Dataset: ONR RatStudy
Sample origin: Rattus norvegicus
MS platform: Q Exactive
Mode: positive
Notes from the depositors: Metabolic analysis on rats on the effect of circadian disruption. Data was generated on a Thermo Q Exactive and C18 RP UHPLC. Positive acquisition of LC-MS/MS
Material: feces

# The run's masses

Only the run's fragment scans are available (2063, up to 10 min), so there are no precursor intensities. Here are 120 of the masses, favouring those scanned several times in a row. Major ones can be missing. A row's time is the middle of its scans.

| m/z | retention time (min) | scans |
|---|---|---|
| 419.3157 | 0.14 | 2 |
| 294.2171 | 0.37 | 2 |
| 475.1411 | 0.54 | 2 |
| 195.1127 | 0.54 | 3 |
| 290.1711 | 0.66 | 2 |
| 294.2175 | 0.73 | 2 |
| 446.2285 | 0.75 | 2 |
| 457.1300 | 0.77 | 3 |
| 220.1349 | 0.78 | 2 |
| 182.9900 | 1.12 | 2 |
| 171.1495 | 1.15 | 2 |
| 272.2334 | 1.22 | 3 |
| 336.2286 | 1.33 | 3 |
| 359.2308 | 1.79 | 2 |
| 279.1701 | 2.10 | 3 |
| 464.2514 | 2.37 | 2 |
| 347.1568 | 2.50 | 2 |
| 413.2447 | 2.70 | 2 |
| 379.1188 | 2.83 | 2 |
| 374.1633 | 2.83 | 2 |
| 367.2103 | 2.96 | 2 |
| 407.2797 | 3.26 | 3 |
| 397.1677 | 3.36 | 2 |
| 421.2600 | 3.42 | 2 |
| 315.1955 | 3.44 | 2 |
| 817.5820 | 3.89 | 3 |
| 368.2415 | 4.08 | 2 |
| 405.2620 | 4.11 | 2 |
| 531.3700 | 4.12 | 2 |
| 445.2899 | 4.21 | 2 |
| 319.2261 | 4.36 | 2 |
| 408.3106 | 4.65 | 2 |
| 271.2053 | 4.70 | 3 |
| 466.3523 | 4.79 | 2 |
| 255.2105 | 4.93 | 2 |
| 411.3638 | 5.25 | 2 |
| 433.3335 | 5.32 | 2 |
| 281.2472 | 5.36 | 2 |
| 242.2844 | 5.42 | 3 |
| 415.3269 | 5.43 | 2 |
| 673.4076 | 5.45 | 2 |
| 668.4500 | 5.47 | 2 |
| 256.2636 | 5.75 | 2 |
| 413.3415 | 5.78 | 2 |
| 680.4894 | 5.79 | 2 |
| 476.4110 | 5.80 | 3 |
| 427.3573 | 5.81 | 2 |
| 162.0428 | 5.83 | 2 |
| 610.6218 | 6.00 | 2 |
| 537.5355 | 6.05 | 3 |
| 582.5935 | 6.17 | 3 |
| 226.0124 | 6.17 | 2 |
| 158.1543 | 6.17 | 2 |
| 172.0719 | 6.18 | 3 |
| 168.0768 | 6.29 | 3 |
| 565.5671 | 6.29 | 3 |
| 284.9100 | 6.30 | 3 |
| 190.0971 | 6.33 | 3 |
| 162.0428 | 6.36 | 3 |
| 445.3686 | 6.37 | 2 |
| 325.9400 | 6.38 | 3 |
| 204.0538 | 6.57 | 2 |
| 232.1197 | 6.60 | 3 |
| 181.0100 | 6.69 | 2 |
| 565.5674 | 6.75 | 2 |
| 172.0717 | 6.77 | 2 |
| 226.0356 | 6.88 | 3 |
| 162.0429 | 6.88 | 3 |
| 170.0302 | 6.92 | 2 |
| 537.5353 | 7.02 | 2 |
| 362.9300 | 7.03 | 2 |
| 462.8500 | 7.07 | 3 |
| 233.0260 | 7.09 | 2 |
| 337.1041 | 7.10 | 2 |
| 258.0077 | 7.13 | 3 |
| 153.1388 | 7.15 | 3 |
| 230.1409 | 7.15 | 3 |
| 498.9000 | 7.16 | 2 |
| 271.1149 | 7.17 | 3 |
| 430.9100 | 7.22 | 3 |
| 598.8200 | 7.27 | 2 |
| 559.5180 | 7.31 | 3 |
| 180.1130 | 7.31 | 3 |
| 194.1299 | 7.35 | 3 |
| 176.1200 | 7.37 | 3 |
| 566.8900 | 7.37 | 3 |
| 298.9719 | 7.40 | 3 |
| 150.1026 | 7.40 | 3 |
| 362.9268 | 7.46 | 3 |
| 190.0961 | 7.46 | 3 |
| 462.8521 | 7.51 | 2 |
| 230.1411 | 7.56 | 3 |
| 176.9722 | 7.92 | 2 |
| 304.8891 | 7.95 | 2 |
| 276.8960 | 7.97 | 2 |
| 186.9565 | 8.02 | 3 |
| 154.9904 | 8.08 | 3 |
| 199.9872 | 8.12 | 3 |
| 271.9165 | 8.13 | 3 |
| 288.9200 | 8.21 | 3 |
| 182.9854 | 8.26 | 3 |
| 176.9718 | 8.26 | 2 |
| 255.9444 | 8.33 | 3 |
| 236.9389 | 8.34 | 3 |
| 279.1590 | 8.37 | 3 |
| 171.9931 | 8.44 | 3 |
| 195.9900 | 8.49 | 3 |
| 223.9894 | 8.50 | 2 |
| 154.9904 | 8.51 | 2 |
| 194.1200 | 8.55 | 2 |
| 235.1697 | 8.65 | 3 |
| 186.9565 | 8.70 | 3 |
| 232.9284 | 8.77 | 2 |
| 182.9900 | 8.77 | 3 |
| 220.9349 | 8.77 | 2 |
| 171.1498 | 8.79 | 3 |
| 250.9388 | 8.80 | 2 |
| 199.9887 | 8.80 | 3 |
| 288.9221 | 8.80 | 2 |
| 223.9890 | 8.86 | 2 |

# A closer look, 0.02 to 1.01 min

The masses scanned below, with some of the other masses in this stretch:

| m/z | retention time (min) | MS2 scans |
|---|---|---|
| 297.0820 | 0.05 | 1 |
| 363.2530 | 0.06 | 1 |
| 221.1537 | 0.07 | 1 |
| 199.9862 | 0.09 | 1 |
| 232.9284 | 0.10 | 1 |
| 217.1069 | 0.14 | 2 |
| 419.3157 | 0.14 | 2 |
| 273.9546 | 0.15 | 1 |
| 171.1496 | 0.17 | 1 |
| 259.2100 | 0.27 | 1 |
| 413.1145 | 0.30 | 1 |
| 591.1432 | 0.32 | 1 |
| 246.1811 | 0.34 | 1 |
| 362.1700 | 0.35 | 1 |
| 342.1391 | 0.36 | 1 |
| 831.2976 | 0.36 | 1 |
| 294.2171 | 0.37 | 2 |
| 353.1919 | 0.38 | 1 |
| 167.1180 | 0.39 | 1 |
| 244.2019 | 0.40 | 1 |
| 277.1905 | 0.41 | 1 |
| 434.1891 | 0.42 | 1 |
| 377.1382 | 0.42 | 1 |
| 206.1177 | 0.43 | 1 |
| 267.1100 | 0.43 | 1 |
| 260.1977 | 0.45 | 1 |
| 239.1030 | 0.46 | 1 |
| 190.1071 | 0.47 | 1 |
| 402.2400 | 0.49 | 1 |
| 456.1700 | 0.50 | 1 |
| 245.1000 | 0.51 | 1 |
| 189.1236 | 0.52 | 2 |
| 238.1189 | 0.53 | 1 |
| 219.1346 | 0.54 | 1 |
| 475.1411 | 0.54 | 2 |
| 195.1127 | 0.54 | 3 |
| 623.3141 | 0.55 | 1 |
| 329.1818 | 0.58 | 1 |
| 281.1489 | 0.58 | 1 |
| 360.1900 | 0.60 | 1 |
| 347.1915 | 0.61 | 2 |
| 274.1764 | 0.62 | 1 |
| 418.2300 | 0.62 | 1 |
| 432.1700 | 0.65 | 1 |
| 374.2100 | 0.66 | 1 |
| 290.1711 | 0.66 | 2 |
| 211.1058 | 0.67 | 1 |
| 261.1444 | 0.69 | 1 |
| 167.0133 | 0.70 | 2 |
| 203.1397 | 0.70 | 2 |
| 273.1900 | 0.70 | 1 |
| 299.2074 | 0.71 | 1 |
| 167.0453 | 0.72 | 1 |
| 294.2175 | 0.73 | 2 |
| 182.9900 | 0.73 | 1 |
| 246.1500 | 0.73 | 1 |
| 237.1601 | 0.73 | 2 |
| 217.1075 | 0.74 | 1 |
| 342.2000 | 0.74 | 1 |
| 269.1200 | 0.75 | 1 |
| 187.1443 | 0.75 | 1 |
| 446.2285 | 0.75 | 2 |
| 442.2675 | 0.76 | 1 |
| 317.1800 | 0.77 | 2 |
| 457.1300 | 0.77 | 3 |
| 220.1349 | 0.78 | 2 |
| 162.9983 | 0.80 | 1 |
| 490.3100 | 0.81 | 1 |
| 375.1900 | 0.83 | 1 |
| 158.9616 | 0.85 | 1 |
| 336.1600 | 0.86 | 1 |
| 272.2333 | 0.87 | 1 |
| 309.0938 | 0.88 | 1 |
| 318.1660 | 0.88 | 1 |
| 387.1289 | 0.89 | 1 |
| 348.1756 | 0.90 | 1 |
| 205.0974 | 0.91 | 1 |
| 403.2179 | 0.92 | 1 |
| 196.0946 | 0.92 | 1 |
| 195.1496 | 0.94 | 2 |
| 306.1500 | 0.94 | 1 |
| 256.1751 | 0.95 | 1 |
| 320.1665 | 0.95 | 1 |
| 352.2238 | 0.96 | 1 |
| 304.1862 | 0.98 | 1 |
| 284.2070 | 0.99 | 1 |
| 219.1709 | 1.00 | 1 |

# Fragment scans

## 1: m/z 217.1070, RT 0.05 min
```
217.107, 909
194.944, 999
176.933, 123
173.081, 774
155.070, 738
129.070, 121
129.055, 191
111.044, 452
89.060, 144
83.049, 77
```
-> Best ion formula, uncertain: C10H17O5+.
Fragment ions:
217.107 precursor
173.081 C8H13O4+ loss of C2H4O
155.070 C8H11O3+ loss of C2H6O2
129.055 C6H9O3+ loss of C4H8O2
111.044 C6H7O2+ loss of C4H10O3
89.060 C4H9O2+ loss of C6H8O3
83.049 C5H7O+ loss of C5H10O4

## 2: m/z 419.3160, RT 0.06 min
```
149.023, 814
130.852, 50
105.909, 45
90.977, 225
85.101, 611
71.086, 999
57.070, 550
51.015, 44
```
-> Likely formula C26H42O4 ([M+H]+, ion C26H43O4+).
Fragment ions:
149.023 C8H5O3+
85.101 C6H13+
71.086 C5H11+
57.070 C4H9+

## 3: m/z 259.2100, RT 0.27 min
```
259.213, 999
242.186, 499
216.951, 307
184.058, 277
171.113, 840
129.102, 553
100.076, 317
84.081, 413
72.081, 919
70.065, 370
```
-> No formula scored well. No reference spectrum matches.

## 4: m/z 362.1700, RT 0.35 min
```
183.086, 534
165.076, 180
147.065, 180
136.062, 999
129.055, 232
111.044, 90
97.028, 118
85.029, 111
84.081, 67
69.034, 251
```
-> By mass alone: 85.029 C4H5O2+, 84.081 C5H10N+. No formula scored well. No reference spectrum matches.

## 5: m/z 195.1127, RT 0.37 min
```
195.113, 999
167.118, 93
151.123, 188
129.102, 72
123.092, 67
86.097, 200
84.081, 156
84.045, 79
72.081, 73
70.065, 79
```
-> Likely formula C10H14N2O2 ([M+H]+, ion C10H15N2O2+). This scan alone may not settle the call.
Fragment ions:
195.113 precursor
167.118 C9H15N2O+ loss of CO
151.123 C9H15N2+ loss of CO2
129.102 C6H13N2O+ loss of C4H2O
123.092 C7H11N2+ loss of C3H4O2
86.097 C5H12N+ loss of C5H3NO2
84.081 C5H10N+ loss of C5H5NO2
84.045 C4H6NO+ loss of C6H9NO
72.081 C4H10N+ loss of C6H5NO2
70.065 C4H8N+ loss of C6H7NO2

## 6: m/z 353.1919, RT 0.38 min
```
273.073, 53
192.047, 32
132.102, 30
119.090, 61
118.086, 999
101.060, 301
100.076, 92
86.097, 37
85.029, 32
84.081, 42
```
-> By mass alone: 118.086 C5H12NO2+. Ranked ion formulas (unconfirmed): C14H29N2O8+, score 0.21. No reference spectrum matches.

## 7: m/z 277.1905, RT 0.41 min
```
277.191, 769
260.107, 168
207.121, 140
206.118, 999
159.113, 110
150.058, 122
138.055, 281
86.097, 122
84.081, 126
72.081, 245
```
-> Best ion formula, uncertain: C16H25N2O2+.
Fragment ions:
277.191 precursor
206.118 C12H16NO2+ loss of C4H9N
159.113 C7H15N2O2+ loss of C9H10
138.055 C7H8NO2+ loss of C9H17N
86.097 C5H12N+ loss of C11H13NO2
84.081 C5H10N+ loss of C11H15NO2
72.081 C4H10N+

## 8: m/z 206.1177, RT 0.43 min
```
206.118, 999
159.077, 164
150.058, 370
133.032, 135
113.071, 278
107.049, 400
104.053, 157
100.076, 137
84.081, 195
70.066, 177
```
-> Likely formula C12H15NO2 ([M+H]+, ion C12H16NO2+).
Fragment ions:
206.118 precursor
107.049 C7H7O+ loss of C5H9NO
100.076 C5H10NO+ loss of C7H6O
84.081 C5H10N+ loss of C7H6O2
70.066 C4H8N+ loss of C8H8O2

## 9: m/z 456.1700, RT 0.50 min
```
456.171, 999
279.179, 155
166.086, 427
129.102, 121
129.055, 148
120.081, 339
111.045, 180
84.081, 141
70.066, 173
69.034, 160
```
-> Likely formula C17H31N5O4S2 ([M+Na]+, ion C17H31N5NaO4S2+). Another ion of the same compound would help confirm this.
Fragment ions:
456.171 precursor
166.086 C9H12NO2+
129.102 C6H13N2O+
129.055 C6H9O3+
120.081 C8H10N+
111.045 C6H7O2+
84.081 C5H10N+
70.066 C4H8N+
69.034 C4H5O+

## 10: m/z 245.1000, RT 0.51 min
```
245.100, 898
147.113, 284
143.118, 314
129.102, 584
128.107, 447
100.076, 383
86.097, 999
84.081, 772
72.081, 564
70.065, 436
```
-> By mass alone: 86.097 C5H12N+, 84.081 C5H10N+, 72.081 C4H10N+, 70.065 C4H8N+. Often a marker: 86.097 (leucine or isoleucine immonium), 84.081 (lysine or pipecolate immonium), 70.065 (proline immonium); isomers are possible. No formula scored well. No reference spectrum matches.

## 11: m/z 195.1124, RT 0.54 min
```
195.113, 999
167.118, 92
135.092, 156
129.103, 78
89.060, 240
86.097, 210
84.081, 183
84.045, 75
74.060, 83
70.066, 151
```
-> Best ion formula, uncertain: C10H15N2O2+.
Ranked candidates for C10H14N2O2 [M+H]+:
O=C1C2CCCN2C(=O)C2CCCN12: 0.07
CC(=O)N(C)C1C2CN3C=CC(O2)C13: 0.03
something else: 0.90
Fragment ions:
195.113 precursor
167.118 C9H15N2O+ loss of CO
135.092 C8H11N2+ loss of C2H4O2
129.103 C6H13N2O+ loss of C4H2O
86.097 C5H12N+ loss of C5H3NO2
84.081 C5H10N+ loss of C5H5NO2
84.045 C4H6NO+ loss of C6H9NO
74.060 C3H8NO+ loss of C7H7NO
70.066 C4H8N+ loss of C6H7NO2

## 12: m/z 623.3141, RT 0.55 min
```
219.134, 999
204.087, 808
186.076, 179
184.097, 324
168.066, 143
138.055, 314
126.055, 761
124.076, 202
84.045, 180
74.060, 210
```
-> By mass alone: 84.045 C4H6NO+, 74.060 C3H8NO+. Often a marker: 84.045 (glutamate or glutamine fragment); isomers are possible. No formula scored well. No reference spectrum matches.

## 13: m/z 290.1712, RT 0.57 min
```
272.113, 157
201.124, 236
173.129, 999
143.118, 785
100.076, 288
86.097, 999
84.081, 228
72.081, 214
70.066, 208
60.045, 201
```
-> Likely formula C12H23N3O5 ([M+H]+, ion C12H24N3O5+).
Ranked candidates for C12H23N3O5 [M+H]+:
Gly-Thr-Ile, CCC(C)C(NC(=O)C(NC(=O)CN)C(C)O)C(=O)O: 0.08
Ser-Ala-Ile, CCC(C)C(NC(=O)C(C)NC(=O)C(N)CO)C(=O)O: 0.04
Gly-Ile-Thr, CCC(C)C(NC(=O)CN)C(=O)NC(C(=O)O)C(C)O: 0.04
something else: 0.84
Fragment ions:
201.124 C9H17N2O3+ loss of C3H7NO2
173.129 C8H17N2O2+ loss of C4H7NO3
143.118 C7H15N2O+ loss of C5H9NO4
100.076 C5H10NO+ loss of C7H14N2O4
86.097 C5H12N+
84.081 C5H10N+
72.081 C4H10N+
70.066 C4H8N+
60.045 C2H6NO+

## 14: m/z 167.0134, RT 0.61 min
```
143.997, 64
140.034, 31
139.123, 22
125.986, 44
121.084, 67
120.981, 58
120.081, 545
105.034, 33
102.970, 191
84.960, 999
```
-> Probably not a sample metabolite as such: calcium adduct ion, CaC5H7N2O2+.

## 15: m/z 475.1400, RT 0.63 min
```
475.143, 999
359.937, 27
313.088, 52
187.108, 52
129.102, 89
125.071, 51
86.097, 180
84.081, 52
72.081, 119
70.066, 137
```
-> Losses from the precursor: C6H10O5 to 313.088. By mass alone: 86.097 C5H12N+, 84.081 C5H10N+, 72.081 C4H10N+, 70.066 C4H8N+. Often a marker: 86.097 (leucine or isoleucine immonium), 84.081 (lysine or pipecolate immonium), 70.066 (proline immonium); isomers are possible. No formula scored well. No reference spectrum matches.

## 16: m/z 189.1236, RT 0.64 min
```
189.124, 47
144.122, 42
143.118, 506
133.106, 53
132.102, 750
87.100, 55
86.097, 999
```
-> Likely formula C8H16N2O3 ([M+H]+, ion C8H17N2O3+).
Ranked candidates for C8H16N2O3 [M+H]+:
Gly-Ile, CCC(C)C(NC(=O)CN)C(=O)O: 0.15
Gly-Leu, CC(C)CC(NC(=O)CN)C(=O)O: 0.12
something else: 0.73
Fragment ions:
189.124 precursor
143.118 C7H15N2O+ loss of CH2O2
132.102 C6H14NO2+ loss of C2H3NO
86.097 C5H12N+ loss of C3H5NO3

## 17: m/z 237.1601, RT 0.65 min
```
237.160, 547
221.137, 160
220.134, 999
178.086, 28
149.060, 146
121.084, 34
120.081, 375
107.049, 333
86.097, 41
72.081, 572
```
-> [M+H]+ of C13H20N2O2; best candidate, uncertain: N-(4-aminobutyl)-3-(4-hydroxyphenyl)propanimidic acid, NCCCCNC(=O)CCc1ccc(O)cc1.
Ranked candidates for C13H20N2O2 [M+H]+:
N-(4-aminobutyl)-3-(4-hydroxyphenyl)propanimidic acid, NCCCCNC(=O)CCc1ccc(O)cc1: 0.63
N-(4-aminobutyl)-3-(2-hydroxyphenyl)propanamide, NCCCCNC(=O)CCc1ccccc1O: 0.03
something else: 0.34
Fragment ions:
237.160 precursor
220.134 C13H18NO2+ loss of NH3
149.060 C9H9O2+ loss of C4H12N2
120.081 C8H10N+ loss of C5H11NO2
107.049 C7H7O+ loss of C6H14N2O
86.097 C5H12N+ loss of C8H9NO2
72.081 C4H10N+ loss of C9H11NO2

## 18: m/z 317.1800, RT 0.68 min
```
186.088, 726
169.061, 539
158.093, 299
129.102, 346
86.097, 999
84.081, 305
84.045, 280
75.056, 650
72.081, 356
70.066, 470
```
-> Likely formula C13H24N4O5 ([M+H]+, ion C13H25N4O5+). Class: Carboxylic acids and derivatives.
Fragment ions:
186.088 C7H12N3O3+ loss of C6H13NO2
169.061 C7H9N2O3+ loss of C6H16N2O2
158.093 C6H12N3O2+ loss of C7H13NO3
129.102 C6H13N2O+ loss of C7H12N2O4
86.097 C5H12N+
84.081 C5H10N+
84.045 C4H6NO+
75.056 C2H7N2O+
72.081 C4H10N+
70.066 C4H8N+

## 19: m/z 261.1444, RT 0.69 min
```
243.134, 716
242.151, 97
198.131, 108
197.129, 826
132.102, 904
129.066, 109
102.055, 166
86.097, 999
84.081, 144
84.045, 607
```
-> Likely formula C11H20N2O5 ([M+H]+, ion C11H21N2O5+). Class: Carboxylic acids and derivatives.
Ranked candidates for C11H20N2O5 [M+H]+:
glutamylisoleucine, CCC(C)C(NC(=O)C(N)CCC(=O)O)C(=O)O: 0.43
Glu-Leu, CC(C)CC(NC(=O)C(N)CCC(=O)O)C(=O)O: 0.03
gamma-Glu-Ile, CCC(C)C(NC(=O)CCC(N)C(=O)O)C(=O)O: 0.03
something else: 0.51
Fragment ions:
243.134 C11H19N2O4+ loss of H2O
197.129 C10H17N2O2+ loss of CH2O2 + H2O
132.102 C6H14NO2+ loss of C5H7NO3
129.066 C5H9N2O2+ loss of C6H12O3
102.055 C4H8NO2+ loss of C7H13NO3
86.097 C5H12N+ loss of C6H9NO5
84.081 C5H10N+ loss of C6H11NO5
84.045 C4H6NO+ loss of C7H15NO4

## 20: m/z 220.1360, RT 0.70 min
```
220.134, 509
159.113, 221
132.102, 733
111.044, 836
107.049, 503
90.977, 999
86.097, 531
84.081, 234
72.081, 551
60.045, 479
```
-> Appears at about the same time as scan 17, and together they fit one molecule, C13H20N2O2, as [M+H]+ there and [M+H-NH3]+ here. Without that clue: By mass alone: 86.097 C5H12N+, 84.081 C5H10N+, 72.081 C4H10N+, 60.045 C2H6NO+. Often a marker: 86.097 (leucine or isoleucine immonium), 84.081 (lysine or pipecolate immonium); isomers are possible. No formula scored well. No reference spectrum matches.

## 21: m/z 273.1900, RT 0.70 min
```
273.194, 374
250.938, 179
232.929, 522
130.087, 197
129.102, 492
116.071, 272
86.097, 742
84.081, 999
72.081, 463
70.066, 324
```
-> Best ion formula, uncertain: C12H25N4O3+.
Fragment ions:
273.194 precursor
130.087 C6H12NO2+ loss of C6H13N3O
129.102 C6H13N2O+ loss of C6H12N2O2
116.071 C5H10NO2+ loss of C7H15N3O
86.097 C5H12N+ loss of C7H13N3O3
84.081 C5H10N+ loss of C7H15N3O3
72.081 C4H10N+
70.066 C4H8N+

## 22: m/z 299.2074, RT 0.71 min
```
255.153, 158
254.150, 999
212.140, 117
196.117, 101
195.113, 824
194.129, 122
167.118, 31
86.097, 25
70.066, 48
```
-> Best ion formula, uncertain: C14H27N4O3+.
Fragment ions:
254.150 C12H20N3O3+ loss of C2H7N
212.140 C10H18N3O2+ loss of C4H9NO
195.113 C10H15N2O2+ loss of C4H12N2O
194.129 C10H16N3O+ loss of C4H11NO2
70.066 C4H8N+

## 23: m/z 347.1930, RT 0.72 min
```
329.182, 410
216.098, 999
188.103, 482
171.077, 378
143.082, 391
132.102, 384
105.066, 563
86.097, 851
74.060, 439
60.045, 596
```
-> [M+H]+ of C14H26N4O6; a weak lead is Ser-Gln-Ile, CCC(C)C(NC(=O)C(CCC(N)=O)NC(=O)C(N)CO)C(=O)O or something close to it.
Ranked candidates for C14H26N4O6 [M+H]+:
Ser-Gln-Ile, CCC(C)C(NC(=O)C(CCC(N)=O)NC(=O)C(N)CO)C(=O)O: 0.12
Gln-Ser-Ile, CCC(C)C(NC(=O)C(CO)NC(=O)C(N)CCC(N)=O)C(=O)O: 0.05
Ser-Gln-Leu, CC(C)CC(NC(=O)C(CCC(N)=O)NC(=O)C(N)CO)C(=O)O: 0.04
Gln-Ser-Leu, CC(C)CC(NC(=O)C(CO)NC(=O)C(N)CCC(N)=O)C(=O)O: 0.03
something else: 0.76
Fragment ions:
329.182 C14H25N4O5+ loss of H2O
216.098 C8H14N3O4+ loss of C6H13NO2
188.103 C7H14N3O3+ loss of C7H13NO3
171.077 C7H11N2O3+ loss of C7H16N2O3
143.082 C6H11N2O2+
132.102 C6H14NO2+
105.066 C3H9N2O2+
86.097 C5H12N+
74.060 C3H8NO+
60.045 C2H6NO+

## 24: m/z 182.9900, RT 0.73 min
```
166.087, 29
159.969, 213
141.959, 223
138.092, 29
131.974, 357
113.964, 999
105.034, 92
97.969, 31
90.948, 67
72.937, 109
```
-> Likely inorganic or metal-containing ion.

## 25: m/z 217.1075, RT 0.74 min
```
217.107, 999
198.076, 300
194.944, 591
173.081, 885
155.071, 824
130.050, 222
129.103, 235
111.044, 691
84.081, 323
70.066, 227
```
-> Best ion formula, uncertain: C9H14N4NaO+.

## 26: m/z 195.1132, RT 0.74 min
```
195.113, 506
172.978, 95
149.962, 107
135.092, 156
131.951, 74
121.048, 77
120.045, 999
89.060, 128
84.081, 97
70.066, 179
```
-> Likely formula C10H14N2O2 ([M+H]+, ion C10H15N2O2+).
Fragment ions:
195.113 precursor
135.092 C8H11N2+ loss of C2H4O2
120.045 C7H6NO+ loss of C3H9NO
84.081 C5H10N+ loss of C5H5NO2
70.066 C4H8N+ loss of C6H7NO2

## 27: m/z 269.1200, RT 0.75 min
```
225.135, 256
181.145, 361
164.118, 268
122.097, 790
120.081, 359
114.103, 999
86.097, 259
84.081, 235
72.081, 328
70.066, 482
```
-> No formula scored well. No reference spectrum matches.

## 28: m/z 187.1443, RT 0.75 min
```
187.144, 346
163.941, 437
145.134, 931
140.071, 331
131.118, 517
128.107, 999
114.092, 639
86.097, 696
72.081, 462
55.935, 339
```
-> [M+H]+ of C9H18N2O2, probably N-(5-acetamidopentyl)acetamide, CC(=O)NCCCCCNC(C)=O.
Ranked candidates for C9H18N2O2 [M+H]+:
N-(5-acetamidopentyl)acetamide, CC(=O)NCCCCCNC(C)=O: 0.88
something else: 0.12
Fragment ions:
187.144 precursor
145.134 C7H17N2O+ loss of C2H2O
131.118 C6H15N2O+ loss of C3H4O
128.107 C7H14NO+ from *CCCCCNC(C)=O
114.092 C6H12NO+ from *CCCCNC(C)=O
86.097 C5H12N+ loss of C4H7NO2
72.081 C4H10N+ loss of C5H9NO2

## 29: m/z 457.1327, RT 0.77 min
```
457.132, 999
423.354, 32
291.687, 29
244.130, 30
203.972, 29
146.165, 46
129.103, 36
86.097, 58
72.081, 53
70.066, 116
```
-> By mass alone: 146.165 C7H20N3+, 86.097 C5H12N+, 72.081 C4H10N+, 70.066 C4H8N+. Often a marker: 86.097 (leucine or isoleucine immonium), 70.066 (proline immonium); isomers are possible. No formula scored well. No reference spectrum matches.

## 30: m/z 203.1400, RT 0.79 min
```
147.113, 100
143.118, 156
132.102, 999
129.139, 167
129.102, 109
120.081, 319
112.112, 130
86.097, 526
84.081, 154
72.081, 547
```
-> Likely formula C9H18N2O3 ([M+H]+, ion C9H19N2O3+).
Fragment ions:
147.113 C6H15N2O2+ loss of C3H4O
143.118 C7H15N2O+ loss of C2H4O2
132.102 C6H14NO2+ loss of C3H5NO
129.139 C7H17N2+ loss of C2H2O3
129.102 C6H13N2O+ loss of C3H6O2
120.081 C8H10N+
112.112 C7H14N+ loss of C2H5NO3
86.097 C5H12N+ loss of C4H7NO3
84.081 C5H10N+ loss of C4H9NO3
72.081 C4H10N+ loss of C5H9NO3

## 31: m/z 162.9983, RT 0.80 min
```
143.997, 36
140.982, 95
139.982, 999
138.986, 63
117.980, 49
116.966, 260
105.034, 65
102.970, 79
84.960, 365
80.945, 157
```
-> Likely inorganic or metal-containing ion.

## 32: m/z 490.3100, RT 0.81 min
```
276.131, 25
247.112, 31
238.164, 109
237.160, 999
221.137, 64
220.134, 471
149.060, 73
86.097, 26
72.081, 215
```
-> By mass alone: 72.081 C4H10N+. Ranked ion formulas (unconfirmed): C27H44N3O3S+, score 0.13. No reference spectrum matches.

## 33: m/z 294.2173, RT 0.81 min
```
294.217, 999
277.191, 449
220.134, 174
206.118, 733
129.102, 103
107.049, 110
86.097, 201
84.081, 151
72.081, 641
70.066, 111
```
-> Likely formula C16H27N3O2 ([M+H]+, ion C16H28N3O2+).
Ranked candidates for C16H27N3O2 [M+H]+:
NCCCCNCCCNC(=O)CCc1ccc(O)cc1 (in silico): 0.06
NCCCCNCCCNC(=O)CCc1ccccc1O (in silico): 0.05
something else: 0.89
Fragment ions:
294.217 precursor
277.191 C16H25N2O2+ loss of NH3
220.134 C13H18NO2+ loss of C3H10N2
206.118 C12H16NO2+ loss of C4H12N2
129.102 C6H13N2O+ loss of C10H15NO
107.049 C7H7O+ loss of C9H21N3O
86.097 C5H12N+
84.081 C5H10N+
72.081 C4H10N+
70.066 C4H8N+

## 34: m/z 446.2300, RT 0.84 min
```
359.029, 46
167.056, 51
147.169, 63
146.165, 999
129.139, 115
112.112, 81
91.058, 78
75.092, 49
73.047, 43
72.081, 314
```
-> By mass alone: 146.165 C7H20N3+, 129.139 C7H17N2+, 112.112 C7H14N+, 72.081 C4H10N+. No formula scored well. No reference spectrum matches.

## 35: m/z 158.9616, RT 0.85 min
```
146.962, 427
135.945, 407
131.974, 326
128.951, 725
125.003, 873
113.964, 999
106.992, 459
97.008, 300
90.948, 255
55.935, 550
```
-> Likely salt cluster ion.

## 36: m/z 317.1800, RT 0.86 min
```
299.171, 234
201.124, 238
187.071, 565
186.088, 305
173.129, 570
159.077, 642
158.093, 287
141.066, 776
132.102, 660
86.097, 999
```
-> Likely formula C13H24N4O5 ([M+H]+, ion C13H25N4O5+).
Ranked candidates for C13H24N4O5 [M+H]+:
Gln-Gly-Leu, CC(C)CC(NC(=O)CNC(=O)C(N)CCC(N)=O)C(=O)O: 0.05
Gln-Gly-Ile, CCC(C)C(NC(=O)CNC(=O)C(N)CCC(N)=O)C(=O)O: 0.05
something else: 0.90
Fragment ions:
299.171 C13H23N4O4+ loss of H2O
201.124 C9H17N2O3+ loss of C4H8N2O2
187.071 C7H11N2O4+ loss of C6H14N2O
186.088 C7H12N3O3+ loss of C6H13NO2
173.129 C8H17N2O2+ loss of C5H8N2O3
159.077 C6H11N2O3+ loss of C7H14N2O2
158.093 C6H12N3O2+ loss of C7H13NO3
141.066 C6H9N2O2+ loss of C7H16N2O3
132.102 C6H14NO2+ loss of C7H11N3O3
86.097 C5H12N+

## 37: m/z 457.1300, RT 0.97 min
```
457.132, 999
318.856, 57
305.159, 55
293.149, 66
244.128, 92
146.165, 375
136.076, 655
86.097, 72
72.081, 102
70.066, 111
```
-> By mass alone: 146.165 C7H20N3+, 86.097 C5H12N+, 72.081 C4H10N+, 70.066 C4H8N+. Often a marker: 70.066 (proline immonium); isomers are possible. No formula scored well. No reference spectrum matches.

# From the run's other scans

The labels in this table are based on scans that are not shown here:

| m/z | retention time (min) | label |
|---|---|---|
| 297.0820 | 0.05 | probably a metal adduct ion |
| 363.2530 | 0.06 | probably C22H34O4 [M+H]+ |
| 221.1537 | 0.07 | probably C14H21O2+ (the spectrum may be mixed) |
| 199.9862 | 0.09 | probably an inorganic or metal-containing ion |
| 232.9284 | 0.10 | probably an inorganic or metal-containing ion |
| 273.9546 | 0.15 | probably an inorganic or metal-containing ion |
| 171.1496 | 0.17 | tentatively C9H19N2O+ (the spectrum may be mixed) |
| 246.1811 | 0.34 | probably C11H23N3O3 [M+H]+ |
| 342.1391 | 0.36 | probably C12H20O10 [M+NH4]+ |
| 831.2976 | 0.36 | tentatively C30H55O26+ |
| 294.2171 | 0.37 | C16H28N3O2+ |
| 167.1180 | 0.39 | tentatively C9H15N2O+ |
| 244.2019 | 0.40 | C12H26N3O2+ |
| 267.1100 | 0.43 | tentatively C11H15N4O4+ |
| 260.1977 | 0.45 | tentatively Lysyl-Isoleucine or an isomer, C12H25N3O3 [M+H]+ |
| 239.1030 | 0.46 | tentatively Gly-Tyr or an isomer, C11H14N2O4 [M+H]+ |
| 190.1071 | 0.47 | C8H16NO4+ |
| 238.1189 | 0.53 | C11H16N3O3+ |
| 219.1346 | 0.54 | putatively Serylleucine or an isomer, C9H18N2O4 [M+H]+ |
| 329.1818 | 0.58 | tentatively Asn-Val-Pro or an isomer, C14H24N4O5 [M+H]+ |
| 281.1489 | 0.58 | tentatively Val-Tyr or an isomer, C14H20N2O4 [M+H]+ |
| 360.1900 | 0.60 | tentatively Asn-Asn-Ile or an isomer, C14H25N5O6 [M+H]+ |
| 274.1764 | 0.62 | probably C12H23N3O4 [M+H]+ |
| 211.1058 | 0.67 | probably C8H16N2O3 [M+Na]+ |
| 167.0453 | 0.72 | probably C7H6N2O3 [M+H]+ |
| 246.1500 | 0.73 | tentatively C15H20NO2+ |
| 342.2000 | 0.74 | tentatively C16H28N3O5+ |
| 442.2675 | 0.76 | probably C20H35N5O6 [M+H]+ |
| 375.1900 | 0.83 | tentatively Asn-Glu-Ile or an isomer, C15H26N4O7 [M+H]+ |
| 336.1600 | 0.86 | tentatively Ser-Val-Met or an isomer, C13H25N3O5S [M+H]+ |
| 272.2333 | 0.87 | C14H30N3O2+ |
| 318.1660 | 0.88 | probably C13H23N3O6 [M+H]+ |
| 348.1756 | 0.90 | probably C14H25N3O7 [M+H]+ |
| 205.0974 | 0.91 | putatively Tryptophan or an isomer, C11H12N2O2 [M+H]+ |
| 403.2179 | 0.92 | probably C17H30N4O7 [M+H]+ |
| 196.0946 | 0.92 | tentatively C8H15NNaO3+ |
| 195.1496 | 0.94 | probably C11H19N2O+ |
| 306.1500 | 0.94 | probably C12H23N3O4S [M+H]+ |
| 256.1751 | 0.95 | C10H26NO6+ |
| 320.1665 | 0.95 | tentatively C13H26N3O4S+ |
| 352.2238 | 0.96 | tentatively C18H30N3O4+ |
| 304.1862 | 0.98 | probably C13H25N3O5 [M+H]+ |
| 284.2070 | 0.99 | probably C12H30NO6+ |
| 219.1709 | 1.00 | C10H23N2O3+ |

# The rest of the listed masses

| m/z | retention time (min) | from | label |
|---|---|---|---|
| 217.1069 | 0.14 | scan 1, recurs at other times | tentatively C10H17O5+ (perhaps background, or a peak's tail) |
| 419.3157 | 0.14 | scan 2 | probably C26H42O4 [M+H]+ |
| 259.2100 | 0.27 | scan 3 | unknown |
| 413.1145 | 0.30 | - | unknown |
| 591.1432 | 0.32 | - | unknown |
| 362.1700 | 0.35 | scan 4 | unknown |
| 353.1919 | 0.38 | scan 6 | unknown |
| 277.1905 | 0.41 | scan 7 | tentatively C16H25N2O2+ |
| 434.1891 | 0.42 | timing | probably [M+H]+ of the molecule that gives 456.1700 (C17H31N5O4S2) |
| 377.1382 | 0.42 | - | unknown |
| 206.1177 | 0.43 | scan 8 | probably C12H15NO2 [M+H]+ |
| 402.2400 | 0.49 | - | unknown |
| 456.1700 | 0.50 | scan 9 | probably C17H31N5O4S2 [M+Na]+ |
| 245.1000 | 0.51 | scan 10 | unknown |
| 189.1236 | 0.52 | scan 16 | probably C8H16N2O3 [M+H]+ |
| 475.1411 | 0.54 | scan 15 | unknown |
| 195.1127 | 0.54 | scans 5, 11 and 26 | probably C10H14N2O2 [M+H]+ |
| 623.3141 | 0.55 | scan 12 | unknown |
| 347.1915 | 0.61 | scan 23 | tentatively Ser-Gln-Ile or an isomer, C14H26N4O6 [M+H]+ |
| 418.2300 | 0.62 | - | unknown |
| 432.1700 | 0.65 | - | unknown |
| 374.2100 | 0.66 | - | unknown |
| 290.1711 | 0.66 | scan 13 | probably C12H23N3O5 [M+H]+ |
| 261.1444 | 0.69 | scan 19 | probably C11H20N2O5 [M+H]+ |
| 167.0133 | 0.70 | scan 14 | probably a calcium adduct ion |
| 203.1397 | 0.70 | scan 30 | probably C9H18N2O3 [M+H]+ |
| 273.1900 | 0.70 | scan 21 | tentatively C12H25N4O3+ |
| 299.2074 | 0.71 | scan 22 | tentatively C14H27N4O3+ |
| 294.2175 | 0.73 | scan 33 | probably C16H27N3O2 [M+H]+ |
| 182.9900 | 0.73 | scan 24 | probably an inorganic or metal-containing ion |
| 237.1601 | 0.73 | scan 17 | tentatively N-(4-aminobutyl)-3-(4-hydroxyphenyl)propanimidic acid, C13H20N2O2 [M+H]+ |
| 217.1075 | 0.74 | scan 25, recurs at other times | tentatively C9H14N4NaO+ (perhaps background, or a peak's tail) |
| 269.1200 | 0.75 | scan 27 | unknown |
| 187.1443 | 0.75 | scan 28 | likely N-(5-acetamidopentyl)acetamide, C9H18N2O2 [M+H]+ |
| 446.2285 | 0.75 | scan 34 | unknown |
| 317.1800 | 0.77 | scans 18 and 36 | probably C13H24N4O5 [M+H]+ |
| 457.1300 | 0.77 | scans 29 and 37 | unknown |
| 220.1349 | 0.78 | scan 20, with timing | probably [M+H-NH3]+ of the molecule that gives 237.1601 (C13H20N2O2) |
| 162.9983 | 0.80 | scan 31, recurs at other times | probably an inorganic or metal-containing ion (perhaps background, or a peak's tail) |
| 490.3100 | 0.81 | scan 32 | unknown |
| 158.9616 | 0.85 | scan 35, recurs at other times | probably a salt cluster ion (perhaps background, or a peak's tail) |
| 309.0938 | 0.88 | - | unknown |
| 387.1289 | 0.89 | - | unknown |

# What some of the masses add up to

- At 0.50 min, 2 masses probably come from one molecule, C17H31N5O4S2: 456.1700 [M+Na]+ and 434.1891 [M+H]+.
- At 0.73 min, 2 masses probably come from one molecule, tentatively N-(4-aminobutyl)-3-(4-hydroxyphenyl)propanimidic acid (C13H20N2O2): 237.1601 [M+H]+ and 220.1349 [M+H-NH3]+.